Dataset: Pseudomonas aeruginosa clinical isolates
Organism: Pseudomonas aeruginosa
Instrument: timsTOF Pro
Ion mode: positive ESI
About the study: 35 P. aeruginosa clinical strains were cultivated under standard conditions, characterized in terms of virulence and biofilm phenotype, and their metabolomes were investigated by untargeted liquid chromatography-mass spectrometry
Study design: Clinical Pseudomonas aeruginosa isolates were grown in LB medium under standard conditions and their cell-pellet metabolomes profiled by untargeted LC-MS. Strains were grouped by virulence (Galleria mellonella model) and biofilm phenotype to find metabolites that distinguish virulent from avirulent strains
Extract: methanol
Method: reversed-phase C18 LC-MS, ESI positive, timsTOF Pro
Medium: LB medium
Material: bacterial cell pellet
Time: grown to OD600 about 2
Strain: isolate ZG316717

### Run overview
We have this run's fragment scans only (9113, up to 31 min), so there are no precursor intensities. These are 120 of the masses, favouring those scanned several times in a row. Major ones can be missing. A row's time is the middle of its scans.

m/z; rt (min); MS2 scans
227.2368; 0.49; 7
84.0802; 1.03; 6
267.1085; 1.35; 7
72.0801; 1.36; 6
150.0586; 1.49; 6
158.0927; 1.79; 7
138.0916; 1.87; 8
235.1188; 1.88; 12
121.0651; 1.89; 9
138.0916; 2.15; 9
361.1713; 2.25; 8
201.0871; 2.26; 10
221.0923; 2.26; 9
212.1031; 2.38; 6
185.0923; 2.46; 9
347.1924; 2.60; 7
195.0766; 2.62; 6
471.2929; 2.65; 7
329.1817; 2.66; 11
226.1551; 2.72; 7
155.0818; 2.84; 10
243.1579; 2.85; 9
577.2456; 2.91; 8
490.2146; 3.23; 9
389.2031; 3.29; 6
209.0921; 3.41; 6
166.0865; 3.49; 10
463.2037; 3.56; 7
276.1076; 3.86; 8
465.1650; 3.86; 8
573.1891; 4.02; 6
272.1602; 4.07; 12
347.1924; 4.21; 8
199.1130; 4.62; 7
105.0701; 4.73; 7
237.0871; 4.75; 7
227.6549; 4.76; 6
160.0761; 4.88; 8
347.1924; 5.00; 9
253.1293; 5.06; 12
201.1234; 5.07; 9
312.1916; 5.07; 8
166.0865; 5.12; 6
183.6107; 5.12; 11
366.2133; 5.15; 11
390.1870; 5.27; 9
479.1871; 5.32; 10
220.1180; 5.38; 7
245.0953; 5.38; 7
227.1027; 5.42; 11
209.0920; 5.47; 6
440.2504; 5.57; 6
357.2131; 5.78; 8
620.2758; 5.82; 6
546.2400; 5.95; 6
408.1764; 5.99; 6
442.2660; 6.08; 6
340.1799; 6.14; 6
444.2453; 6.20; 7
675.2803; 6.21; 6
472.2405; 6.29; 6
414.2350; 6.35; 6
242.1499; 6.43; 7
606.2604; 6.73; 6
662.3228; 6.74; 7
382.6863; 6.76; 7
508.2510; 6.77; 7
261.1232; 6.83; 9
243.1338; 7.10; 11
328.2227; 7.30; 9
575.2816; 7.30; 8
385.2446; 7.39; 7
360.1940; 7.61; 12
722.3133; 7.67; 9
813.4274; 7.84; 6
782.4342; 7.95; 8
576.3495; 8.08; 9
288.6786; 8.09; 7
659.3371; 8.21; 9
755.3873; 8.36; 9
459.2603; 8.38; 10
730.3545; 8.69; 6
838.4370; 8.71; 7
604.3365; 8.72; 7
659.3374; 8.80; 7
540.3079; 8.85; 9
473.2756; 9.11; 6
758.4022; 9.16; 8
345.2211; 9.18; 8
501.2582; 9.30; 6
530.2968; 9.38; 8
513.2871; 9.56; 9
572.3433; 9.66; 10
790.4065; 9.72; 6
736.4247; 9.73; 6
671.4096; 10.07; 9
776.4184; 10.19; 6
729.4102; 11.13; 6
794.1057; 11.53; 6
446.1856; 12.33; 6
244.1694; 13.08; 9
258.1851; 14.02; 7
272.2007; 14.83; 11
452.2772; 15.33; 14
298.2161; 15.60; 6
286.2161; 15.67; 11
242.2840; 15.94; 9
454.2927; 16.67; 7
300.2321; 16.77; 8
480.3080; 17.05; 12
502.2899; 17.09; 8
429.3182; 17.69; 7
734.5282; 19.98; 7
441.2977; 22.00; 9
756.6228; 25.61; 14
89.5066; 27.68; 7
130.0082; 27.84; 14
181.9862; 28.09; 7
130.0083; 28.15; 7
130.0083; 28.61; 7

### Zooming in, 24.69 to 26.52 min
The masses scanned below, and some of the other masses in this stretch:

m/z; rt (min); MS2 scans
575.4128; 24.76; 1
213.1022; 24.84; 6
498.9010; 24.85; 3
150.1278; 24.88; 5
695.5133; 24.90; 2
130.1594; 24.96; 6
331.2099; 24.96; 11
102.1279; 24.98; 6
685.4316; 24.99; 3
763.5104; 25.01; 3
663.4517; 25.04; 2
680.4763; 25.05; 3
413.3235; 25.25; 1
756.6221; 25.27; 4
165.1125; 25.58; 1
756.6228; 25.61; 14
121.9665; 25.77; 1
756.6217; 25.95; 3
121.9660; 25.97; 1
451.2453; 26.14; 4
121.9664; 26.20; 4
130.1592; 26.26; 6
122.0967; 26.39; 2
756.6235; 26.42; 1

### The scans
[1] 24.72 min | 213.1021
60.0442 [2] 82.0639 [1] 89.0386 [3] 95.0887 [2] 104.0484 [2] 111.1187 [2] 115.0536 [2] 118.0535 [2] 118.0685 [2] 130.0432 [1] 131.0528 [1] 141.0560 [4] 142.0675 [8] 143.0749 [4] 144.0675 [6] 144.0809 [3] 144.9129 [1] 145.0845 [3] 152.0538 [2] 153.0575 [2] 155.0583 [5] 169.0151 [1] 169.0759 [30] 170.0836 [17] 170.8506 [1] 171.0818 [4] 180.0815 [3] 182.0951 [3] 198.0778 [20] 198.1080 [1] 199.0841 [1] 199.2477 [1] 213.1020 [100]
Likely Harmine, COc1ccc2c(c1)[nH]c1c(C)nccc12 (C13H12N2O, [M+H]+).
Assigned peaks: 60.0442 C2H6NO+ | 89.0386 C7H5+ | 115.0536 C9H7+ (loss of C4H6N2O) | 144.0675 C9H8N2+• | 144.0809 C10H10N+ (loss of C3H3NO) | 169.0759 C11H9N2+ (loss of C2H4O) | 170.0836 C11H10N2+• | 198.0778 C12H10N2O+• | 213.1020 C13H13N2O+ (precursor)
Possible structures for C13H12N2O [M+H]+ (probability): Harmine, COc1ccc2c(c1)[nH]c1c(C)nccc12 0.84 | other 0.16

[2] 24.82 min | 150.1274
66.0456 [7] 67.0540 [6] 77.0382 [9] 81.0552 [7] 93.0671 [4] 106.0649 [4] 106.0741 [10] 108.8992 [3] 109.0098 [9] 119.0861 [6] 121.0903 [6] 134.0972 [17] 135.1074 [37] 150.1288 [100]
Best ion formula, uncertain: C10H16N+.

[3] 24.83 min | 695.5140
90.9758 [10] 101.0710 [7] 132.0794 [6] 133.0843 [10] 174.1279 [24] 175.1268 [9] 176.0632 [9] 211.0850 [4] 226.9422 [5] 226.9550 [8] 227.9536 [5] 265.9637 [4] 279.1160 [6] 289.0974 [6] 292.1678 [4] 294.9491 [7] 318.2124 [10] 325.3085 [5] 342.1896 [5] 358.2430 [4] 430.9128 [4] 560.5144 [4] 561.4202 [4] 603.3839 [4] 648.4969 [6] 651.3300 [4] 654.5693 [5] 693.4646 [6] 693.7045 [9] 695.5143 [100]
Small ions: 174.1279 C12H16N+, 101.0710 C4H9N2O+.

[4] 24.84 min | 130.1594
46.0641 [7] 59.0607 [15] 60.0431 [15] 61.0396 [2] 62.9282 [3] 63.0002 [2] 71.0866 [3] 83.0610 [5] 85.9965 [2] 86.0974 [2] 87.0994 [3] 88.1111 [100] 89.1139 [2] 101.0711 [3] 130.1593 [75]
The ion is C8H20N+. This scan alone may not settle the call.

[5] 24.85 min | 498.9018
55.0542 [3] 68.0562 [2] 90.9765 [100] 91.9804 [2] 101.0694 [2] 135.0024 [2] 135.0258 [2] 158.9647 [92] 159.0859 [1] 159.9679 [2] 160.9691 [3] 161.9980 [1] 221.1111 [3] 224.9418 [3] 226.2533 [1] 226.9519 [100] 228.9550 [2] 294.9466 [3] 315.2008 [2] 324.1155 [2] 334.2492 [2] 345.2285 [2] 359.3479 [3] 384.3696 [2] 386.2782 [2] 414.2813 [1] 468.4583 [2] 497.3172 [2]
Reads as salt cluster ion.

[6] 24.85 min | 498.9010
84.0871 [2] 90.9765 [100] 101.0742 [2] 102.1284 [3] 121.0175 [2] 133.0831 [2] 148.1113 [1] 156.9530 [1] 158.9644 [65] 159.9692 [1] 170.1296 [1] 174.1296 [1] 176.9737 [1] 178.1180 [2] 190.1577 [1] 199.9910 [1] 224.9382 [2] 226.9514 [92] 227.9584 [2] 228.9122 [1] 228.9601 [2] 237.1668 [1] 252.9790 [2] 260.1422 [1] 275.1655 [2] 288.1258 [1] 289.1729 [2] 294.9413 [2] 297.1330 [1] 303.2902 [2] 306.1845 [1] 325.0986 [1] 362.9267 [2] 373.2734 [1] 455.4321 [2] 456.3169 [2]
Reads as salt cluster ion.

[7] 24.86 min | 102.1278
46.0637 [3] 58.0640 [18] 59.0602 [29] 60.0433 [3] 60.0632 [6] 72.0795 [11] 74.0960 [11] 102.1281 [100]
The ion is C6H16N+. This scan alone may not settle the call.

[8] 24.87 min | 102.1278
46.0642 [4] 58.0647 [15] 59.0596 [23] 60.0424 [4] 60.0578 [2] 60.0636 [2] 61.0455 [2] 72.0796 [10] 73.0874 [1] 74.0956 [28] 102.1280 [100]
Tentatively Triethylamine, CCN(CC)CC (C6H15N, [M+H]+). Class: Organonitrogen compounds. This scan alone may not settle the call.
Assigned peaks: 46.0642 C2H8N+ (loss of C4H8) | 58.0647 C3H8N+ (loss of C3H8) | 74.0956 C4H12N+ (loss of C2H4) | 102.1280 C6H16N+ (precursor)
Possible structures for C6H15N [M+H]+ (probability): Triethylamine, CCN(CC)CC 0.56 | hexylamine, CCCCCCN 0.03 | other 0.41

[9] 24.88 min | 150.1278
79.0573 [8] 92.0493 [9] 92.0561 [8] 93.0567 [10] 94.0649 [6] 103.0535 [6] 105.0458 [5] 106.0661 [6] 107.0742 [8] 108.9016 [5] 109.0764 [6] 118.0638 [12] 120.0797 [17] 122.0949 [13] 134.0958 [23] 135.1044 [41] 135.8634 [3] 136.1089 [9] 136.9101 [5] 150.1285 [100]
The ion is C10H16N+. This scan alone may not settle the call.

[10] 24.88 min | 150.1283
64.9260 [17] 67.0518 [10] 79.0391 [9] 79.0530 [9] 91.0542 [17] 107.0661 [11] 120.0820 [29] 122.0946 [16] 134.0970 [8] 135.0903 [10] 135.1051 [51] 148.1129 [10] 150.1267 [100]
The ion is C10H16N+. This scan alone may not settle the call.

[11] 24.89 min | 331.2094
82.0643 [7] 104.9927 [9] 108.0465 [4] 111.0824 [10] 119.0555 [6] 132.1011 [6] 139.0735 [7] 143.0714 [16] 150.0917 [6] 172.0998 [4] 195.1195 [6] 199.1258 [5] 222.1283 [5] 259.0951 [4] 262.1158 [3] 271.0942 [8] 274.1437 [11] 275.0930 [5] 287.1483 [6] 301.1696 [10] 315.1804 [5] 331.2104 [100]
Small ions: 150.0917 C9H12NO+, 82.0643 C5H8N+.

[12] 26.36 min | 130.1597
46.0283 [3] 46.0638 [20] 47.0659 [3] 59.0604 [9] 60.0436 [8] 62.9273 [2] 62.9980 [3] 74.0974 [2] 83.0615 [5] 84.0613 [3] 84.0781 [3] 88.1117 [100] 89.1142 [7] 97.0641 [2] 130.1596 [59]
The ion is C8H20N+.
Assigned peaks: 88.1117 C5H14N+ (loss of C3H6) | 130.1596 C8H20N+ (precursor)

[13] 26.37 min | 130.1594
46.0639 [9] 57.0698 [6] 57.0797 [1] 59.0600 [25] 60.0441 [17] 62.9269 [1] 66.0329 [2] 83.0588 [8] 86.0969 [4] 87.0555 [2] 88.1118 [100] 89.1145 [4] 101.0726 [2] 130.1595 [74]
The ion is C8H20N+.
Assigned peaks: 57.0698 C4H9+ (loss of C4H11N) | 86.0969 C5H12N+ (loss of C3H8) | 88.1118 C5H14N+ (loss of C3H6) | 130.1595 C8H20N+ (precursor)

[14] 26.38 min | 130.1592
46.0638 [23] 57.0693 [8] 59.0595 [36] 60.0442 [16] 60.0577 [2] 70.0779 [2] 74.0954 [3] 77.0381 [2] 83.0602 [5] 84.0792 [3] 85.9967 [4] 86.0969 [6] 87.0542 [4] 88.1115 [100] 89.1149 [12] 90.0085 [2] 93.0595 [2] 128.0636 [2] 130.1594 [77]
The ion is C8H20N+. Class: Organonitrogen compounds.
Assigned peaks: 57.0693 C4H9+ (loss of C4H11N) | 86.0969 C5H12N+ (loss of C3H8) | 88.1115 C5H14N+ (loss of C3H6) | 130.1594 C8H20N+ (precursor)

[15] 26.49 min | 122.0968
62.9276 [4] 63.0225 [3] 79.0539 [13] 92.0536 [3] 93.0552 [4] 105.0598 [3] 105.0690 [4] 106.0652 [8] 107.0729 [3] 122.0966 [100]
Ion C8H12N+, likely [M+H]+ of C8H11N; structure open.
Assigned peaks: 63.0225 C5H3+ (loss of C3H9N) | 79.0539 C6H7+ (loss of C2H5N) | 105.0690 C8H9+ (loss of NH3) | 106.0652 C7H8N+ (loss of CH4) | 107.0729 C7H9N+• | 122.0966 C8H12N+ (precursor)
Possible structures for C8H11N [M+H]+ (probability): 2,5-Xylidine, Cc1ccc(C)c(N)c1 0.17 | 2,3-Xylidine, Cc1cccc(N)c1C 0.12 | 2,6-Xylidine, Cc1cccc(C)c1N 0.11 | 3,5-Xylidine, Cc1cc(C)cc(N)c1 0.07 | 2,4,6-Trimethylpyridine, Cc1cc(C)nc(C)c1 0.06 | other 0.47

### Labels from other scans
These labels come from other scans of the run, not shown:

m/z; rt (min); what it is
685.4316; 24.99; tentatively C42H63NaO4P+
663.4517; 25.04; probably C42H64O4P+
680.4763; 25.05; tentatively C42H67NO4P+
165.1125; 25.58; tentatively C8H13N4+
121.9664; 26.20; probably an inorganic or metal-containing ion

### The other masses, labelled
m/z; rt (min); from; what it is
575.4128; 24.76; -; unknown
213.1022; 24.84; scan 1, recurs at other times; likely Harmine, C13H12N2O [M+H]+ (perhaps background, or a peak's tail)
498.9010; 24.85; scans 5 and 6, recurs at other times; probably a salt cluster ion (perhaps background, or a peak's tail)
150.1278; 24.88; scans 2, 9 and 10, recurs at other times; tentatively C10H16N+ (perhaps background, or a peak's tail)
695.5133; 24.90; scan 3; unknown
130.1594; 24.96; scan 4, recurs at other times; probably C8H20N+ (perhaps background, or a peak's tail)
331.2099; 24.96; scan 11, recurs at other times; unknown (perhaps background, or a peak's tail)
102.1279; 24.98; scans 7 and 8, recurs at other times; tentatively Triethylamine, C6H15N [M+H]+, usually a lab contaminant (perhaps background, or a peak's tail)
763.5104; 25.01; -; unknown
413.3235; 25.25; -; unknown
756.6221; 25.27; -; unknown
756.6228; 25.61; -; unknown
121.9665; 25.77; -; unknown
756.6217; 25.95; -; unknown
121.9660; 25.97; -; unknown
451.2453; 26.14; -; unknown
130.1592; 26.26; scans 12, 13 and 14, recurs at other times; C8H20N+ (perhaps background, or a peak's tail)
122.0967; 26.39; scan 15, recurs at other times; probably C8H11N [M+H]+ (perhaps background, or a peak's tail)
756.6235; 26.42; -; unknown